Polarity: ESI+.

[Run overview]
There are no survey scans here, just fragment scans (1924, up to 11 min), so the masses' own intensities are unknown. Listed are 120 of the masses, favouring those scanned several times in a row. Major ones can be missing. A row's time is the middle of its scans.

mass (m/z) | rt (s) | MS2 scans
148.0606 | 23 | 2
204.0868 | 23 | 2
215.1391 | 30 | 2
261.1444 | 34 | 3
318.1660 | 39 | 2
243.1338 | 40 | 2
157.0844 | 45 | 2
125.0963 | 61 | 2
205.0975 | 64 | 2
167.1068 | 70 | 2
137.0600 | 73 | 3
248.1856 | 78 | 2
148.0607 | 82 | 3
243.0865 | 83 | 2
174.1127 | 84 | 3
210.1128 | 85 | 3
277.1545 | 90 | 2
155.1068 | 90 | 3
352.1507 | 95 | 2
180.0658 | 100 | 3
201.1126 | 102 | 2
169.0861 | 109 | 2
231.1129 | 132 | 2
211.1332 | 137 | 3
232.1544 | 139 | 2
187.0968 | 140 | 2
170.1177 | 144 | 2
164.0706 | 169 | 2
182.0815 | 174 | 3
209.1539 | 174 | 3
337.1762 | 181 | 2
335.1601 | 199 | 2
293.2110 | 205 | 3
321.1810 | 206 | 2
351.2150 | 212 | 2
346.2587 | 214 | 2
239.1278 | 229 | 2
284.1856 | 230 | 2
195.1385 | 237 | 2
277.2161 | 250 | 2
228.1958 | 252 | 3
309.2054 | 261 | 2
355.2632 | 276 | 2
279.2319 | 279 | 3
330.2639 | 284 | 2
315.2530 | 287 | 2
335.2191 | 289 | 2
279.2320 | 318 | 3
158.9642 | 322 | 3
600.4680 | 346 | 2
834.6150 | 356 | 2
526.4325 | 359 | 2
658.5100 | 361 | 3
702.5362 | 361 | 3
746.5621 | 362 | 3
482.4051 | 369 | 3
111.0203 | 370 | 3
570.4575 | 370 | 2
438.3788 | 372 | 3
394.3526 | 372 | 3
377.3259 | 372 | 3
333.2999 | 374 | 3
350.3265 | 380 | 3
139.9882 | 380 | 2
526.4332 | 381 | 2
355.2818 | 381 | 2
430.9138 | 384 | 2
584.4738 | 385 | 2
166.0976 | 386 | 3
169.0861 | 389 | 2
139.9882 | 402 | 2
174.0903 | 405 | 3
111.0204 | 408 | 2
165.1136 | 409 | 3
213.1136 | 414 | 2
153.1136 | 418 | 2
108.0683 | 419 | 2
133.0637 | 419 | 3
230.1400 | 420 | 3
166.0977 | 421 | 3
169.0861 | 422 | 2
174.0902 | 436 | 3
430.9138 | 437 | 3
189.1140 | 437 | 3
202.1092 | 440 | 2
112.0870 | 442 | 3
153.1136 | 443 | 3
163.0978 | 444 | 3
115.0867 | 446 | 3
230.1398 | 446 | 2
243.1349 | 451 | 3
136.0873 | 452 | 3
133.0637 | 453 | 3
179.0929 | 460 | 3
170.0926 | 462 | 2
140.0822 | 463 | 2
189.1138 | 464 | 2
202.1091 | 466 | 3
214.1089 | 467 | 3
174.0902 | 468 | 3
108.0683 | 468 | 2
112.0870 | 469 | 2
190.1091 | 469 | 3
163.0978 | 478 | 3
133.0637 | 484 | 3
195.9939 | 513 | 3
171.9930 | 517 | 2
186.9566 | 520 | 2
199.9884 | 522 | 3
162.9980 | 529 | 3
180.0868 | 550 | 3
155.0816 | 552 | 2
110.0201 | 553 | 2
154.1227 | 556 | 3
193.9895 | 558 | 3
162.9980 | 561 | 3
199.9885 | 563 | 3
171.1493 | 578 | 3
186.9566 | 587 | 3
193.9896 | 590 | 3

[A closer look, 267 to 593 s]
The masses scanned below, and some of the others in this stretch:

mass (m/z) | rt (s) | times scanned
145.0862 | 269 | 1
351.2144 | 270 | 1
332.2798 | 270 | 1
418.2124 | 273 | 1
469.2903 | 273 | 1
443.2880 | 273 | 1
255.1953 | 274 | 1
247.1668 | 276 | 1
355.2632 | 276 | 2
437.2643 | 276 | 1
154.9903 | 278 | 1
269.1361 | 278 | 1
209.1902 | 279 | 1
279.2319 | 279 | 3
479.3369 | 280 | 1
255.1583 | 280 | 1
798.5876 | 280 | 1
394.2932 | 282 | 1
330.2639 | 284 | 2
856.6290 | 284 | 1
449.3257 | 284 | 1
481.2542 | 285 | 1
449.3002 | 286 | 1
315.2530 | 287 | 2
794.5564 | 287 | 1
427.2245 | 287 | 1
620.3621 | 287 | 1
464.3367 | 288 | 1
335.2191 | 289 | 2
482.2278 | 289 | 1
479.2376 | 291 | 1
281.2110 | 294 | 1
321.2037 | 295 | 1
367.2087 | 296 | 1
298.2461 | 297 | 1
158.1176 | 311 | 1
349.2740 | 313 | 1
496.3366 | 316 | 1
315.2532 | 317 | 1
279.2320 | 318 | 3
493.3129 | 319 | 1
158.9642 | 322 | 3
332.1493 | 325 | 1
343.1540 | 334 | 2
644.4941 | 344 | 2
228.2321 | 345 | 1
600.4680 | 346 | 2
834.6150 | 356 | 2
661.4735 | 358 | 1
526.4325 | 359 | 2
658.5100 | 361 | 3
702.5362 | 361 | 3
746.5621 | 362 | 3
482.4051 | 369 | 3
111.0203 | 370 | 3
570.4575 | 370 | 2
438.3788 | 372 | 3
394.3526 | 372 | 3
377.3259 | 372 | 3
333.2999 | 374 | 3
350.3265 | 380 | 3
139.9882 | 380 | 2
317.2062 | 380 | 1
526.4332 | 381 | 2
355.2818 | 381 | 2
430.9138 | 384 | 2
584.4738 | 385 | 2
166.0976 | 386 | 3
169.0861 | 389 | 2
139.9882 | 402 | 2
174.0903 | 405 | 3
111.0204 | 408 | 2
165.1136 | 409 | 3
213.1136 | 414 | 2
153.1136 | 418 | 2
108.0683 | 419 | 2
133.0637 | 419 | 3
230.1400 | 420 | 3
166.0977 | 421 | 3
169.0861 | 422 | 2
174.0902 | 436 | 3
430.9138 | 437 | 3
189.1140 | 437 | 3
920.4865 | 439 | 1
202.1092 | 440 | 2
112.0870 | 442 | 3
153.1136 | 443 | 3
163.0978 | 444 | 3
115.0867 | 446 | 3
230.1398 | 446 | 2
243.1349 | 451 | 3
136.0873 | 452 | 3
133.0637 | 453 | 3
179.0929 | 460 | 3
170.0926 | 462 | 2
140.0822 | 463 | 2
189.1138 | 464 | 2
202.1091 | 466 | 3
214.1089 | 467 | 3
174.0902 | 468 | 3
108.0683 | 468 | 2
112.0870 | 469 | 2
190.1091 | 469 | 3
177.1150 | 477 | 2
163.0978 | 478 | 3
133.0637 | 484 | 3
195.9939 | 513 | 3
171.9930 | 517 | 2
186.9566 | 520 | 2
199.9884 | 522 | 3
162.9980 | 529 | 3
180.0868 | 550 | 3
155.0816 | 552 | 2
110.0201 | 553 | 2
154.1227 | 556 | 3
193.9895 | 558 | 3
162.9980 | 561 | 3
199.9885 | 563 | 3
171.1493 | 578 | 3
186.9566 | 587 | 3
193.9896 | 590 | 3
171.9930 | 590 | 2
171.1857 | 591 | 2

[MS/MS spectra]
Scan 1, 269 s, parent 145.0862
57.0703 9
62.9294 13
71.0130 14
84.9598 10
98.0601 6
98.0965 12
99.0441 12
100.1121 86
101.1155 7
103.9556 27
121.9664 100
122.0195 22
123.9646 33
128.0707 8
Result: Best ion formula, uncertain: C7H13O3+. This spectrum alone may not be enough to confirm it. Much of the strong signal is not assigned to this ion.

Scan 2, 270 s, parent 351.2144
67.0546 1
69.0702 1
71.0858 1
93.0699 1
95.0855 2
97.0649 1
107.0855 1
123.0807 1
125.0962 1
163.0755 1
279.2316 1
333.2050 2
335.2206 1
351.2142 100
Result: C18H32NaO5+; most likely C18H32O5 as [M+Na]+. No structure assigned. This scan alone may not settle the call.
Peak formulas, by exact mass:
351.2142: precursor
333.2050: C18H30NaO4+
163.0755: C10H11O2+
125.0962: C8H13O+
123.0807: C8H11O+
107.0855: C8H11+
97.0649: C6H9O+
95.0855: C7H11+
93.0699: C7H9+
71.0858: C5H11+
69.0702: C5H9+
67.0546: C5H7+

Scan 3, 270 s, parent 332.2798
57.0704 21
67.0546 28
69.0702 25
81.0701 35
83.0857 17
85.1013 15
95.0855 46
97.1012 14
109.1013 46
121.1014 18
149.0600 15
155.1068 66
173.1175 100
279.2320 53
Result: Tentatively the lipid FA 18:1;O2 (C18H34O4, [M+NH4]+).
Peak formulas, by exact mass:
279.2320: C18H31O2+
173.1175: C9H17O3+
155.1068: C9H15O2+
121.1014: C9H13+
109.1013: C8H13+
97.1012: C7H13+
95.0855: C7H11+
85.1013: C6H13+
83.0857: C6H11+
81.0701: C6H9+
69.0702: C5H9+
67.0546: C5H7+
57.0704: C4H9+

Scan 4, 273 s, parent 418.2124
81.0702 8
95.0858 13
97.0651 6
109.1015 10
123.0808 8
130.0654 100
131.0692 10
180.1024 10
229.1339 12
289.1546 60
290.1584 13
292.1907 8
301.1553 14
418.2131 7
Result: C25H28N3O3+; most likely C25H27N3O3 as [M+H]+. No structure assigned.
Peak formulas, by exact mass:
418.2131: precursor
301.1553: C17H21N2O3+
289.1546: C16H21N2O3+
229.1339: C14H17N2O+
180.1024: C10H14NO2+
130.0654: C9H8N+
123.0808: C8H11O+
109.1015: C8H13+
97.0651: C6H9O+
95.0858: C7H11+
81.0702: C6H9+

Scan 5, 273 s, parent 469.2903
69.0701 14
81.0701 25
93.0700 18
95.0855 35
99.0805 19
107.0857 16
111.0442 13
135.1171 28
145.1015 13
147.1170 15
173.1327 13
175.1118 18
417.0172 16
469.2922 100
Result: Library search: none. Candidate ion formulas, none certain: C24H41N2O7+, score 0.44. Low-mass fragments fit 173.1327 C13H17+, 147.1170 C11H15+, 145.1015 C11H13+, 135.1171 C10H15+, 111.0442 C6H7O2+, 107.0857 C8H11+, 99.0805 C6H11O+, 95.0855 C7H11+, 93.0700 C7H9+, 81.0701 C6H9+, 69.0701 C5H9+.

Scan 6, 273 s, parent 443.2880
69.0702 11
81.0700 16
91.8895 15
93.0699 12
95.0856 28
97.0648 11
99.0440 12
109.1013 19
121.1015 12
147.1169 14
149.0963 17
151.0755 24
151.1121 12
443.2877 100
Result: C24H40N2NaO4+; most likely C24H40N2O4 as [M+Na]+. No structure assigned. Another ion of the same compound would help confirm this.
Peak formulas, by exact mass:
443.2877: precursor
151.1121: C10H15O+
151.0755: C9H11O2+
149.0963: C10H13O+
147.1169: C11H15+
121.1015: C9H13+
109.1013: C8H13+
99.0440: C5H7O2+
97.0648: C6H9O+
95.0856: C7H11+
93.0699: C7H9+
81.0700: C6H9+
69.0702: C5H9+

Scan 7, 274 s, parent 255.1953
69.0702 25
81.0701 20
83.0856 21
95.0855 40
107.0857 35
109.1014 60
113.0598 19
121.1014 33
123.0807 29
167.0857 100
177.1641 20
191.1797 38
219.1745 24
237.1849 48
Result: C15H27O3+; most likely C15H26O3 as [M+H]+. No structure assigned.
Peak formulas, by exact mass:
237.1849: C15H25O2+
219.1745: C15H23O+
191.1797: C14H23+
177.1641: C13H21+
123.0807: C8H11O+
121.1014: C9H13+
113.0598: C6H9O2+
109.1014: C8H13+
107.0857: C8H11+
95.0855: C7H11+
83.0856: C6H11+
81.0701: C6H9+
69.0702: C5H9+

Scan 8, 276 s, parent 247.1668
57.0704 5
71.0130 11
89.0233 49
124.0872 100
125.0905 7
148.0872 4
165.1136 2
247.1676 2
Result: Ion formula C14H24NaO2+; adduct and structure open. Another ion of the same compound would help confirm this.

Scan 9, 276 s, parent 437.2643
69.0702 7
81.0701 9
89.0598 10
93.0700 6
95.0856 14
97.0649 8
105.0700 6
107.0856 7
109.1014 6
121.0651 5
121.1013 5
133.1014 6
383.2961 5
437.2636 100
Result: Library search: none. Candidate ion formulas, none certain: C23H37N2O6+, score 0.46. Low-mass fragments fit 133.1014 C10H13+, 121.1013 C9H13+, 121.0651 C8H9O+, 109.1014 C8H13+, 107.0856 C8H11+, 105.0700 C8H9+, 97.0649 C6H9O+, 95.0856 C7H11+, 93.0700 C7H9+, 89.0598 C4H9O2+, 81.0701 C6H9+, 69.0702 C5H9+.

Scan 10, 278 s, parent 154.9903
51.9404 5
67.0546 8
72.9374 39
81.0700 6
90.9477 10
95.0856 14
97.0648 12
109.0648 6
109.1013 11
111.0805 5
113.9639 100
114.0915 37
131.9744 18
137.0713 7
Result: Likely iron adduct ion: FeC4H7N2O+.

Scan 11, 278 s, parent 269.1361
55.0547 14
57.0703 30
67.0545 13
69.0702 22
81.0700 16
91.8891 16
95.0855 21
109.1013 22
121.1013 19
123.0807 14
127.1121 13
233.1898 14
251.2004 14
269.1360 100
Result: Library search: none. Formula: undetermined. Low-mass fragments fit 127.1121 C8H15O+, 109.1013 C8H13+, 95.0855 C7H11+, 81.0700 C6H9+, 69.0702 C5H9+, 67.0545 C5H7+, 57.0703 C4H9+, 55.0547 C4H7+.

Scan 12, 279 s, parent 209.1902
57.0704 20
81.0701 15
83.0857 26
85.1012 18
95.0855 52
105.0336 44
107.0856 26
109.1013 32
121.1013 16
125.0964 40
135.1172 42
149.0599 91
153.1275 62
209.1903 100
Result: Ion formula C14H25O+; adduct and structure open.
Peak formulas, by exact mass:
209.1903: precursor
153.1275: C10H17O+
135.1172: C10H15+
125.0964: C8H13O+
121.1013: C9H13+
109.1013: C8H13+
107.0856: C8H11+
95.0855: C7H11+
85.1012: C6H13+
83.0857: C6H11+
81.0701: C6H9+
57.0704: C4H9+

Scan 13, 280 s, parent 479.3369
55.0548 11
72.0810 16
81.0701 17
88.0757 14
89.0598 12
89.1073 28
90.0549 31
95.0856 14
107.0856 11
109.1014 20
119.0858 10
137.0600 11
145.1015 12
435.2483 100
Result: Best ion formula, uncertain: C28H47O6+. This scan alone may not settle the call. Much of the strong signal is not assigned to this ion.

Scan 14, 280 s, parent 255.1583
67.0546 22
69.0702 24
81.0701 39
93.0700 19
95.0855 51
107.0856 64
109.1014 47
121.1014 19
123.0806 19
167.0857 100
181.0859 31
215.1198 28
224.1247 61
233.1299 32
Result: C14H23O4+; most likely C14H22O4 as [M+H]+. No structure assigned.
Peak formulas, by exact mass:
181.0859: C10H13O3+
167.0857: C13H11+
123.0806: C8H11O+
121.1014: C9H13+
109.1014: C8H13+
107.0856: C8H11+
95.0855: C7H11+
93.0700: C7H9+
81.0701: C6H9+
69.0702: C5H9+
67.0546: C5H7+

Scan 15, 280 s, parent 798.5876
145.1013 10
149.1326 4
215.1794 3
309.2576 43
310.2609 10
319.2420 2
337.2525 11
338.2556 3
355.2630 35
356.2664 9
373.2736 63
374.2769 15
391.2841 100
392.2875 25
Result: [2M+NH4]+ of C24H38O4; probably 12-Ketolithocholic acid, CC(CCC(=O)O)C1CCC2C3CCC4CC(O)CCC4(C)C3CC(=O)C12C or a near isomer. Likely class: Steroids and steroid derivatives. Another ion of the same compound would help confirm this.
Peak formulas, by exact mass:
391.2841: C24H39O4+
373.2736: C24H37O3+
355.2630: C24H35O2+
337.2525: C24H33O+
309.2576: C23H33+
149.1326: C11H17+
145.1013: C11H13+

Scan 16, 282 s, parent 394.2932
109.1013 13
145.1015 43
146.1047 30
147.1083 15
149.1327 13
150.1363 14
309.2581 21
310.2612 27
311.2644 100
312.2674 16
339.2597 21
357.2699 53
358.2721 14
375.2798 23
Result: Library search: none. Formula: undetermined. Low-mass fragments fit 149.1327 C11H17+, 145.1015 C11H13+, 109.1013 C8H13+.

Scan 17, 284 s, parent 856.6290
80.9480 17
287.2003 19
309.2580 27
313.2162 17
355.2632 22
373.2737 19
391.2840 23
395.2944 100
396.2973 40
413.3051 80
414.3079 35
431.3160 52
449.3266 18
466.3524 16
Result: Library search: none. Formula: undetermined.

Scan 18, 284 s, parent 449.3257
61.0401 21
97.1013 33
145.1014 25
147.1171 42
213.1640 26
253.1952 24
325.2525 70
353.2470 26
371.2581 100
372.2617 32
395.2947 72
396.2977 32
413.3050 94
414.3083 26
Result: C27H45O5+; most likely C27H44O5 as [M+H]+. No structure assigned. Likely class: Steroids and steroid derivatives.
Peak formulas, by exact mass:
413.3050: C27H41O3+
395.2947: C27H39O2+
371.2581: C24H35O3+
353.2470: C24H33O2+
213.1640: C16H21+
147.1171: C11H15+
145.1014: C11H13+
97.1013: C7H13+

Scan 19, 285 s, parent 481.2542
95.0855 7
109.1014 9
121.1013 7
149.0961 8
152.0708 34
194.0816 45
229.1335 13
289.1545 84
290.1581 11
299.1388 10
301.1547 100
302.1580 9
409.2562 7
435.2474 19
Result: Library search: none. Formula: undetermined. Low-mass fragments fit 152.0708 C8H10NO2+, 149.0961 C10H13O+, 121.1013 C9H13+, 109.1014 C8H13+, 95.0855 C7H11+.

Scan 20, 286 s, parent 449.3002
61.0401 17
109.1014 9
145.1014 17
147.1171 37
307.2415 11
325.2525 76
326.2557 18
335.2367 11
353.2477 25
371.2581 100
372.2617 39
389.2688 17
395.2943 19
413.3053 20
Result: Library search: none. Candidate ion formulas, none certain: C25H41N2O5+, score 0.43. Low-mass fragments fit 147.1171 C11H15+, 145.1014 C11H13+, 109.1014 C8H13+.

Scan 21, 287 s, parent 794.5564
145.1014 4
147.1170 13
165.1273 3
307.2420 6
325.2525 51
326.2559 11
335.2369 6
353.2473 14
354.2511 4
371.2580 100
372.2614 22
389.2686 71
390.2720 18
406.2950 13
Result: Tentatively 3,12-Diketocholanic acid, CC(CCC(=O)O)C1CCC2C3CCC4CC(=O)CCC4(C)C3CC(=O)C12C (C24H36O4, [2M+NH4]+). Likely class: Steroids and steroid derivatives. Another ion of the same compound would help confirm this.
Peak formulas, by exact mass:
406.2950: C24H40NO4+
389.2686: C24H37O4+
371.2580: C24H35O3+
353.2473: C24H33O2+
335.2369: C24H31O+
325.2525: C23H33O+
307.2420: C23H31+
147.1170: C11H15+

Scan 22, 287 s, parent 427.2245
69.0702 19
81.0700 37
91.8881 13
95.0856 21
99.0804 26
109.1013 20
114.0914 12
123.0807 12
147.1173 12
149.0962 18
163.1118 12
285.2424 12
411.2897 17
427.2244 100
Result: Best ion formula, uncertain: C24H36KO4+.
Peak formulas, by exact mass:
427.2244: precursor
285.2424: C17H33O3+
163.1118: C11H15O+
149.0962: C10H13O+
147.1173: C11H15+
123.0807: C8H11O+
109.1013: C8H13+
99.0804: C6H11O+
95.0856: C7H11+
81.0700: C6H9+
69.0702: C5H9+

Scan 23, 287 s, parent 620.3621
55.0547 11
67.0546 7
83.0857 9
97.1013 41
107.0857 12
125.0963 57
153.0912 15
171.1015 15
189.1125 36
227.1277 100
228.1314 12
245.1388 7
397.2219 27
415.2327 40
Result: Best ion formula, uncertain: C30H54NO12+.
Peak formulas, by exact mass:
415.2327: C21H35O8+
397.2219: C21H33O7+
245.1388: C12H21O5+
227.1277: C12H19O4+
189.1125: C9H17O4+
171.1015: C9H15O3+
153.0912: C9H13O2+
125.0963: C8H13O+
107.0857: C8H11+
97.1013: C7H13+
83.0857: C6H11+
67.0546: C5H7+
55.0547: C4H7+

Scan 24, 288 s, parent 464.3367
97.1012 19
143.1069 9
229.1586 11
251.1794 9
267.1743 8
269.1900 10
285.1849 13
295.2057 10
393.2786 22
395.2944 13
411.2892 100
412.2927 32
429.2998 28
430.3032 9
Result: C27H46NO5+; most likely C27H42O5 as [M+NH4]+. No structure assigned. Likely class: Steroids and steroid derivatives.
Peak formulas, by exact mass:
429.2998: C27H41O4+
411.2892: C27H39O3+
393.2786: C27H37O2+
251.1794: C19H23+
229.1586: C16H21O+
143.1069: C8H15O2+
97.1012: C7H13+

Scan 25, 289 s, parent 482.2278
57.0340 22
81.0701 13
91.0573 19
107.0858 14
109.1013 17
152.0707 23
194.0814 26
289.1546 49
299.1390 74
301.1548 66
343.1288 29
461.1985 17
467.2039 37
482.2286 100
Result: C26H32N3O6+; most likely C26H31N3O6 as [M+H]+. No structure assigned. This scan alone may not settle the call.
Peak formulas, by exact mass:
482.2286: precursor
467.2039: C25H29N3O6+•
343.1288: C18H19N2O5+
301.1548: C17H21N2O3+
299.1390: C17H19N2O3+
289.1546: C16H21N2O3+
194.0814: C10H12NO3+
152.0707: C8H10NO2+
109.1013: C8H13+
107.0858: C8H11+
81.0701: C6H9+
57.0340: C3H5O+

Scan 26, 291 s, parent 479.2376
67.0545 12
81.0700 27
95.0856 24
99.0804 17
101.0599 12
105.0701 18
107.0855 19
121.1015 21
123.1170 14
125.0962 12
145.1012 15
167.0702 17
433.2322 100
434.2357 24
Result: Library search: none. Candidate ion formulas, none certain: C24H35N2O8+, score 0.47. Precursor loses CH2O2 to 433.2322. Low-mass fragments fit 145.1012 C11H13+, 125.0962 C8H13O+, 123.1170 C9H15+, 121.1015 C9H13+, 107.0855 C8H11+, 105.0701 C8H9+, 101.0599 C5H9O2+, 99.0804 C6H11O+, 95.0856 C7H11+, 81.0700 C6H9+, 67.0545 C5H7+.

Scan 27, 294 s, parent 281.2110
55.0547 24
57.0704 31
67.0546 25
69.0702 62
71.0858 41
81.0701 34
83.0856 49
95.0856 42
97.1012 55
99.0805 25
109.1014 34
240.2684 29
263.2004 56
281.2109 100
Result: C17H29O3+; most likely C17H28O3 as [M+H]+. No structure assigned.
Peak formulas, by exact mass:
281.2109: precursor
263.2004: C17H27O2+
109.1014: C8H13+
99.0805: C6H11O+
97.1012: C7H13+
95.0856: C7H11+
83.0856: C6H11+
81.0701: C6H9+
71.0858: C5H11+
69.0702: C5H9+
67.0546: C5H7+
57.0704: C4H9+
55.0547: C4H7+
Possible structures for C17H28O3 [M+H]+ (probability):
0.34 5-Pentyl-2-furanoctanoic acid, CCCCCc1ccc(CCCCCCCC(=O)O)o1
0.66 not listed

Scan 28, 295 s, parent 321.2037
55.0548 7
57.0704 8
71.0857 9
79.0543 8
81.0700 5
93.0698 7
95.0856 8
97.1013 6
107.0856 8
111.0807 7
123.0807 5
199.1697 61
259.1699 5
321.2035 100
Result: C17H30NaO4+; most likely C17H30O4 as [M+Na]+. No structure assigned. Another ion of the same compound would help confirm this.
Peak formulas, by exact mass:
321.2035: precursor
199.1697: C12H23O2+
123.0807: C8H11O+
111.0807: C7H11O+
107.0856: C8H11+
97.1013: C7H13+
95.0856: C7H11+
93.0698: C7H9+
81.0700: C6H9+
79.0543: C6H7+
71.0857: C5H11+
57.0704: C4H9+
55.0548: C4H7+

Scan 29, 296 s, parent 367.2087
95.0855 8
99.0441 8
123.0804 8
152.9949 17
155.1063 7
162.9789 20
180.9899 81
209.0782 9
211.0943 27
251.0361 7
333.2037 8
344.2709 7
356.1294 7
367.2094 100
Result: Best ion formula, uncertain: C18H32NaO6+.

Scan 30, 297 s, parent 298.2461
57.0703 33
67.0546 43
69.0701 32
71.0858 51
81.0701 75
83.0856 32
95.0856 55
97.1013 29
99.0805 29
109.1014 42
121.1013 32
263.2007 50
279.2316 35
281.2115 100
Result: Best ion formula, uncertain: C18H33O3+. The selected precursor is its M+1 isotope peak.

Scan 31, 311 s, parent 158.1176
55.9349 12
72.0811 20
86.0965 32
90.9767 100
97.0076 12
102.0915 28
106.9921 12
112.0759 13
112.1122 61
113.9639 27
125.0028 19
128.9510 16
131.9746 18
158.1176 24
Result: C8H16NO2+; most likely C8H15NO2 as [M+H]+. No structure assigned.

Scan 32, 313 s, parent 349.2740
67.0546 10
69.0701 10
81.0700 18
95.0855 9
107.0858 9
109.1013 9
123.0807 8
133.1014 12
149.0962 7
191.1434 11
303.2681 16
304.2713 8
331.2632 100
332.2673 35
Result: C22H37O3+; most likely C22H36O3 as [M+H]+. No structure assigned.
Peak formulas, by exact mass:
331.2632: C22H35O2+
303.2681: C21H35O+
191.1434: C13H19O+
149.0962: C10H13O+
133.1014: C10H13+
123.0807: C8H11O+
109.1013: C8H13+
107.0858: C8H11+
95.0855: C7H11+
81.0700: C6H9+
69.0701: C5H9+
67.0546: C5H7+

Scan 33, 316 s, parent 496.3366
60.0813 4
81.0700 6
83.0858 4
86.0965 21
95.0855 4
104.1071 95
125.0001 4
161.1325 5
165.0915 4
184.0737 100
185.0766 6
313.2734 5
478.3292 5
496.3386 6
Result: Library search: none. Formula: undetermined. Low-mass fragments fit 161.1325 C12H17+, 104.1071 C5H14NO+, 86.0965 C5H12N+, 81.0700 C6H9+.

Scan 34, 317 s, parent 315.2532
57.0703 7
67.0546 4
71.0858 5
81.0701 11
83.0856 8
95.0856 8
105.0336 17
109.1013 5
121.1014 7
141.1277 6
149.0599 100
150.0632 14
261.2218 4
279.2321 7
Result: Ion formula C18H35O4+; adduct and structure open.

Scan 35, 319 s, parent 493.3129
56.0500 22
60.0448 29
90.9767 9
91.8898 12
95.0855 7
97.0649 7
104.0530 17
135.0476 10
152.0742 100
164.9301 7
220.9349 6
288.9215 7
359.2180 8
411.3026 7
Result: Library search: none. Candidate ion formulas, none certain: C24H49N2O4S2+, score 0.08. Low-mass fragments fit 97.0649 C6H9O+, 95.0855 C7H11+, 60.0448 C2H6NO+, 56.0500 C3H6N+.

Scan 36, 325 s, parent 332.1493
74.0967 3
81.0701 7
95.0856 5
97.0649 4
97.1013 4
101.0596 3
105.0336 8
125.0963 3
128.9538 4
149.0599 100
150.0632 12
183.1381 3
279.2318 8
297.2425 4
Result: [M+NH4]+ of C18H18O5, probably Diethylene glycol dibenzoate, O=C(OCCOCCOC(=O)c1ccccc1)c1ccccc1. Likely class: Benzene and substituted derivatives.
Peak formulas, by exact mass:
149.0599: C9H9O2+ (*CCOC(=O)c1ccccc1)
105.0336: C7H5O+ benzoyl
97.0649: C6H9O+
95.0856: C7H11+
81.0701: C6H9+
Possible structures for C18H18O5 [M+NH4]+ (probability):
0.90 Diethylene glycol dibenzoate, O=C(OCCOCCOC(=O)c1ccccc1)c1ccccc1
0.10 not listed

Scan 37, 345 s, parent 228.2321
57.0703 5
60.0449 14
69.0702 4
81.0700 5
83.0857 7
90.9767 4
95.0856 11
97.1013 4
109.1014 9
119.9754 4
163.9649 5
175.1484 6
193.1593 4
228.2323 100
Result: C14H30NO+; most likely C14H29NO as [M+H]+. No structure assigned.
Peak formulas, by exact mass:
228.2323: precursor
109.1014: C8H13+
97.1013: C7H13+
95.0856: C7H11+
83.0857: C6H11+
81.0700: C6H9+
69.0702: C5H9+
60.0449: C2H6NO+
57.0703: C4H9+

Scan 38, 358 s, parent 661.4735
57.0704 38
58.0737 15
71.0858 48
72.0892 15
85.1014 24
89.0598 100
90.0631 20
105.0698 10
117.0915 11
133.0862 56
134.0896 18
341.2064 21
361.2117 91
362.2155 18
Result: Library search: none. Formula: undetermined. Low-mass fragments fit 133.0862 C6H13O3+, 117.0915 C6H13O2+, 105.0698 C8H9+, 89.0598 C4H9O2+, 85.1014 C6H13+, 71.0858 C5H11+, 57.0704 C4H9+.

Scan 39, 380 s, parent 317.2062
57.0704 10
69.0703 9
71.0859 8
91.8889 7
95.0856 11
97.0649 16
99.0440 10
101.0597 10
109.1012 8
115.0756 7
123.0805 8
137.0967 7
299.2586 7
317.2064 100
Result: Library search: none. Candidate ion formulas, none certain: C15H29N2O5+, score 0.15. Low-mass fragments fit 137.0967 C9H13O+, 123.0805 C8H11O+, 115.0756 C6H11O2+, 109.1012 C8H13+, 101.0597 C5H9O2+, 99.0440 C5H7O2+, 97.0649 C6H9O+, 95.0856 C7H11+, 71.0859 C5H11+, 69.0703 C5H9+, 57.0704 C4H9+.

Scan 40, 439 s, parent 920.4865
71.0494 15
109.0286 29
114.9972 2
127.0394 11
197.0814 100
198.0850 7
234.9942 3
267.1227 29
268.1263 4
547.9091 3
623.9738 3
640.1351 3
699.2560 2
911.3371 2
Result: C44H74NO19+; most likely C44H70O19 as [M+NH4]+. No structure assigned.
Peak formulas, by exact mass:
267.1227: C14H19O5+
197.0814: C10H13O4+
127.0394: C6H7O3+
109.0286: C6H5O2+
71.0494: C4H7O+
Possible structures for C44H70O19 [M+NH4]+ (probability):
0.24 CC(C)C(=O)OCC1OC(OC2(COC(=O)C(C)C)OC(COC(=O)C(C)C)C(OC(=O)C(C)C)C2OC(=O)C(C)C)C(OC(=O)C(C)C)C(OC(=O)C(C)C)C1OC(=O)C(C)C
0.11 CC(C)C(=O)OCC1OC(OC2OC(COC(=O)C(C)C)C(OC(=O)C(C)C)C(OC(=O)C(C)C)C2OC(=O)C(C)C)C(OC(=O)C(C)C)C(OC(=O)C(C)C)C1OC(=O)C(C)C
0.10 CC(C)C(=O)OCC1OC(OC2C(COC(=O)C(C)C)OC(OC(=O)C(C)C)C(OC(=O)C(C)C)C2OC(=O)C(C)C)C(OC(=O)C(C)C)C(OC(=O)C(C)C)C1OC(=O)C(C)C
0.06 CCCC(=O)OCC1OC(OC2C(COC(=O)CCC)OC(OC(=O)CCC)C(OC(=O)CCC)C2OC(=O)CCC)C(OC(=O)CCC)C(OC(=O)CCC)C1OC(=O)CCC
0.06 CCCC(=O)OCC1OC(OC2(COC(=O)CCC)OC(COC(=O)CCC)C(OC(=O)CCC)C2OC(=O)CCC)C(OC(=O)CCC)C(OC(=O)CCC)C1OC(=O)CCC
0.43 not listed

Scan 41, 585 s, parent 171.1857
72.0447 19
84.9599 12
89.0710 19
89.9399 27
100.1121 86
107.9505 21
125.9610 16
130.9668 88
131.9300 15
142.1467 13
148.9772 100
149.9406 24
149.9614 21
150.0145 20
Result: C10H23N2+; most likely C10H22N2 as [M+H]+. No structure assigned. Much of the strong signal is not assigned to this ion.

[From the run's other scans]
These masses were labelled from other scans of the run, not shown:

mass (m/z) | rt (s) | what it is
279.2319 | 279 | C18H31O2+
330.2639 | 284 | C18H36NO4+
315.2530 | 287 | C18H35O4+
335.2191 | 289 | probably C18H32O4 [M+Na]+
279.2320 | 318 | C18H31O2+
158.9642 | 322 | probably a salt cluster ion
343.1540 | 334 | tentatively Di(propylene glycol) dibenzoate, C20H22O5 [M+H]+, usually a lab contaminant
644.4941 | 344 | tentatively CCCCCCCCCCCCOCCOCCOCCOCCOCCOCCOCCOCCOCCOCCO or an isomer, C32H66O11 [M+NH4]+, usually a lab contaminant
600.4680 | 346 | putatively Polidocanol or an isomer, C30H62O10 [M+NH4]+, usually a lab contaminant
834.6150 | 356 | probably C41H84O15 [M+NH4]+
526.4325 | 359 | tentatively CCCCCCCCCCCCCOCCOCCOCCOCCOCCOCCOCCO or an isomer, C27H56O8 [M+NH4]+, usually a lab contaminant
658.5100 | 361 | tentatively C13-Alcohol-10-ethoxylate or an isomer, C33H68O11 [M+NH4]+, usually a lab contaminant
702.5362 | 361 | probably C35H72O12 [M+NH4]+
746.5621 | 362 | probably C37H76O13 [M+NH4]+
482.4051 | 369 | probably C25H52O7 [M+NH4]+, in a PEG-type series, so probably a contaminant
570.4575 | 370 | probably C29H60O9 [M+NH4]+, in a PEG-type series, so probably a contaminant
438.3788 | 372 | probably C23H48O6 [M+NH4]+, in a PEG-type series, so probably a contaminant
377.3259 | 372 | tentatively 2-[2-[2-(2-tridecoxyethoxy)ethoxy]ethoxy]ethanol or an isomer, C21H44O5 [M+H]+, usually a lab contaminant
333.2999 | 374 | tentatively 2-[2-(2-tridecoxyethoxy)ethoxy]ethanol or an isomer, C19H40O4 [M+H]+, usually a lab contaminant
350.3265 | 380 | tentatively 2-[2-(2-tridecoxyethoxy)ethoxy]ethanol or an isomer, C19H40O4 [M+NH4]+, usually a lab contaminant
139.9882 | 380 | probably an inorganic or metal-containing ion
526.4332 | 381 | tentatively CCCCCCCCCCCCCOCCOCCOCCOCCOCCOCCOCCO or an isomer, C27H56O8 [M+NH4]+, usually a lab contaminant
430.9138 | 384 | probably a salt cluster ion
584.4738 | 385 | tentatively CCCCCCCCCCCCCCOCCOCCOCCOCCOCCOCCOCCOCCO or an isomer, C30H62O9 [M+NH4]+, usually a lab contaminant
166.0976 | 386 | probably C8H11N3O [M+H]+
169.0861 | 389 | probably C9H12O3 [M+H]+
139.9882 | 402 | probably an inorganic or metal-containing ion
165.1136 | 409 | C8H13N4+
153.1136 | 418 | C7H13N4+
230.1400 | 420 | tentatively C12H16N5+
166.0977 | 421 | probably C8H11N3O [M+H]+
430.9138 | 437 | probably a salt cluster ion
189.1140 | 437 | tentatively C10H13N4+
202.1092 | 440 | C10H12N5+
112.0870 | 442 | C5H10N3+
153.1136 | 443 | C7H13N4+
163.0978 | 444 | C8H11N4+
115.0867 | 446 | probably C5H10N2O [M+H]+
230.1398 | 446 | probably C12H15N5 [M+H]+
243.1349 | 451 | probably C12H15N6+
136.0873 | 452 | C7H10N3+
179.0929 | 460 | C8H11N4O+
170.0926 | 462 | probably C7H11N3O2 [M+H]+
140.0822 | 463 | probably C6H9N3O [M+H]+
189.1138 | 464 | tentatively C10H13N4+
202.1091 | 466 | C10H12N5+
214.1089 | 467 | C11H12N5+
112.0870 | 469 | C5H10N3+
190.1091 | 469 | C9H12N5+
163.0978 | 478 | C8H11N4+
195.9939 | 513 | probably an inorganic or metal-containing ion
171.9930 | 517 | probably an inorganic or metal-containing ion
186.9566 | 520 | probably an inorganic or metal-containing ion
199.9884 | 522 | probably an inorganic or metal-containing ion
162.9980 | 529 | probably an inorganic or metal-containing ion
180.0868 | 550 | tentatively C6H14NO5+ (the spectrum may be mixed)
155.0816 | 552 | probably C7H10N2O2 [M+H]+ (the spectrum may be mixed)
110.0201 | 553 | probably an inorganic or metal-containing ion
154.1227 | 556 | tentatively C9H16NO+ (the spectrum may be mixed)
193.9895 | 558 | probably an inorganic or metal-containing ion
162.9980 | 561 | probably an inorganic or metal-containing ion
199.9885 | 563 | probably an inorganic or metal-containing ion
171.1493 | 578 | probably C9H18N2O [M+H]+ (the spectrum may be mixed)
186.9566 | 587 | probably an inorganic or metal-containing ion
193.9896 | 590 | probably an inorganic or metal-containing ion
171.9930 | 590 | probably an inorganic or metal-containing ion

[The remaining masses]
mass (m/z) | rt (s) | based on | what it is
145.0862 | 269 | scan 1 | tentatively C7H13O3+ (the spectrum may be mixed)
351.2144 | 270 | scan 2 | probably C18H32O5 [M+Na]+
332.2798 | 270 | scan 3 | tentatively FA 18:1;O2, C18H34O4 [M+NH4]+
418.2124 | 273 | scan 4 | probably C25H27N3O3 [M+H]+
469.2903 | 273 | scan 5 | not assigned
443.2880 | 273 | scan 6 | probably C24H40N2O4 [M+Na]+
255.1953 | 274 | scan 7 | probably C15H26O3 [M+H]+
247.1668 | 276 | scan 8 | probably C14H24NaO2+
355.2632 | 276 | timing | probably [M+H-2H2O]+ of the molecule that gives 798.5876 (likely 12-Ketolithocholic acid or an isomer)
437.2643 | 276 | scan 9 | not assigned
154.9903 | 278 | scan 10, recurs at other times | probably an iron adduct ion (perhaps background, or a peak's tail)
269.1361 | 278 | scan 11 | not assigned
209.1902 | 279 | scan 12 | C14H25O+
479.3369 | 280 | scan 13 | tentatively C28H47O6+ (the spectrum may be mixed)
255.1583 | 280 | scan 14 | probably C14H22O4 [M+H]+
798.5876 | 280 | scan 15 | likely 12-Ketolithocholic acid or an isomer, C24H38O4 [2M+NH4]+
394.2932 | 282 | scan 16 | not assigned
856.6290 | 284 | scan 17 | not assigned
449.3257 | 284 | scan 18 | probably C27H44O5 [M+H]+
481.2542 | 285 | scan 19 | not assigned
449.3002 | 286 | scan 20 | not assigned
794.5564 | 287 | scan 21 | tentatively 3,12-Diketocholanic acid, C24H36O4 [2M+NH4]+
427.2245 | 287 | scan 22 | tentatively C24H36KO4+
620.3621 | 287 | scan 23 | tentatively C30H54NO12+
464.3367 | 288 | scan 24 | probably C27H42O5 [M+NH4]+
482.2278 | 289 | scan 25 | probably C26H31N3O6 [M+H]+
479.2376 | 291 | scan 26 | not assigned
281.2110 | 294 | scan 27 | probably C17H28O3 [M+H]+
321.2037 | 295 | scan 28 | probably C17H30O4 [M+Na]+
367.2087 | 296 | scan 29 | tentatively C18H32NaO6+
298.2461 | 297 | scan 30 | perhaps an isotope peak of C18H33O3+
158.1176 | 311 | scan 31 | probably C8H15NO2 [M+H]+
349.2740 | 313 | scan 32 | probably C22H36O3 [M+H]+
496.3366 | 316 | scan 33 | not assigned
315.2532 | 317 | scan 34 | probably C18H35O4+
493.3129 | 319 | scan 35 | not assigned
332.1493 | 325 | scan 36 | likely Diethylene glycol dibenzoate, C18H18O5 [M+NH4]+, usually a lab contaminant
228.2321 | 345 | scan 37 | probably C14H29NO [M+H]+
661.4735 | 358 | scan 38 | not assigned
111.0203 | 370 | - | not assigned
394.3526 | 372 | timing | probably [M+NH4]+ of the molecule that gives 377.3259 (C21H44O5), usually a lab contaminant
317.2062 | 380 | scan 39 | not assigned
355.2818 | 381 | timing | probably [M+Na]+ of the molecule that gives 350.3265 (tentatively 2-[2-(2-tridecoxyethoxy)ethoxy]ethanol or an isomer), usually a lab contaminant
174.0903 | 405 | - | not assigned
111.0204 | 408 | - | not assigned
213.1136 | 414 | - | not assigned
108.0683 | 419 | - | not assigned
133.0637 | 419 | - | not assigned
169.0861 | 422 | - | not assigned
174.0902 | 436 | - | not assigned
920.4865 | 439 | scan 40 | probably C44H70O19 [M+NH4]+
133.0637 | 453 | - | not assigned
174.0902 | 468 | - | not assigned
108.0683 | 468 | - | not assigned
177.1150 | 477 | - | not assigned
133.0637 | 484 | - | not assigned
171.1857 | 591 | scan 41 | probably C10H22N2 [M+H]+ (the spectrum may be mixed)

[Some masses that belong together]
- At 280 s, 2 masses probably come from one molecule, likely 12-Ketolithocholic acid or an isomer (C24H38O4): 798.5876 [2M+NH4]+ and 355.2632 [M+H-2H2O]+.
- At 372 s, 2 masses probably come from one molecule, tentatively 2-[2-[2-(2-tridecoxyethoxy)ethoxy]ethoxy]ethanol or an isomer (C21H44O5), usually a lab contaminant: 377.3259 [M+H]+ and 394.3526 [M+NH4]+.
- At 380 s, 2 masses probably come from one molecule, tentatively 2-[2-(2-tridecoxyethoxy)ethoxy]ethanol or an isomer (C19H40O4), usually a lab contaminant: 350.3265 [M+NH4]+ and 355.2818 [M+Na]+.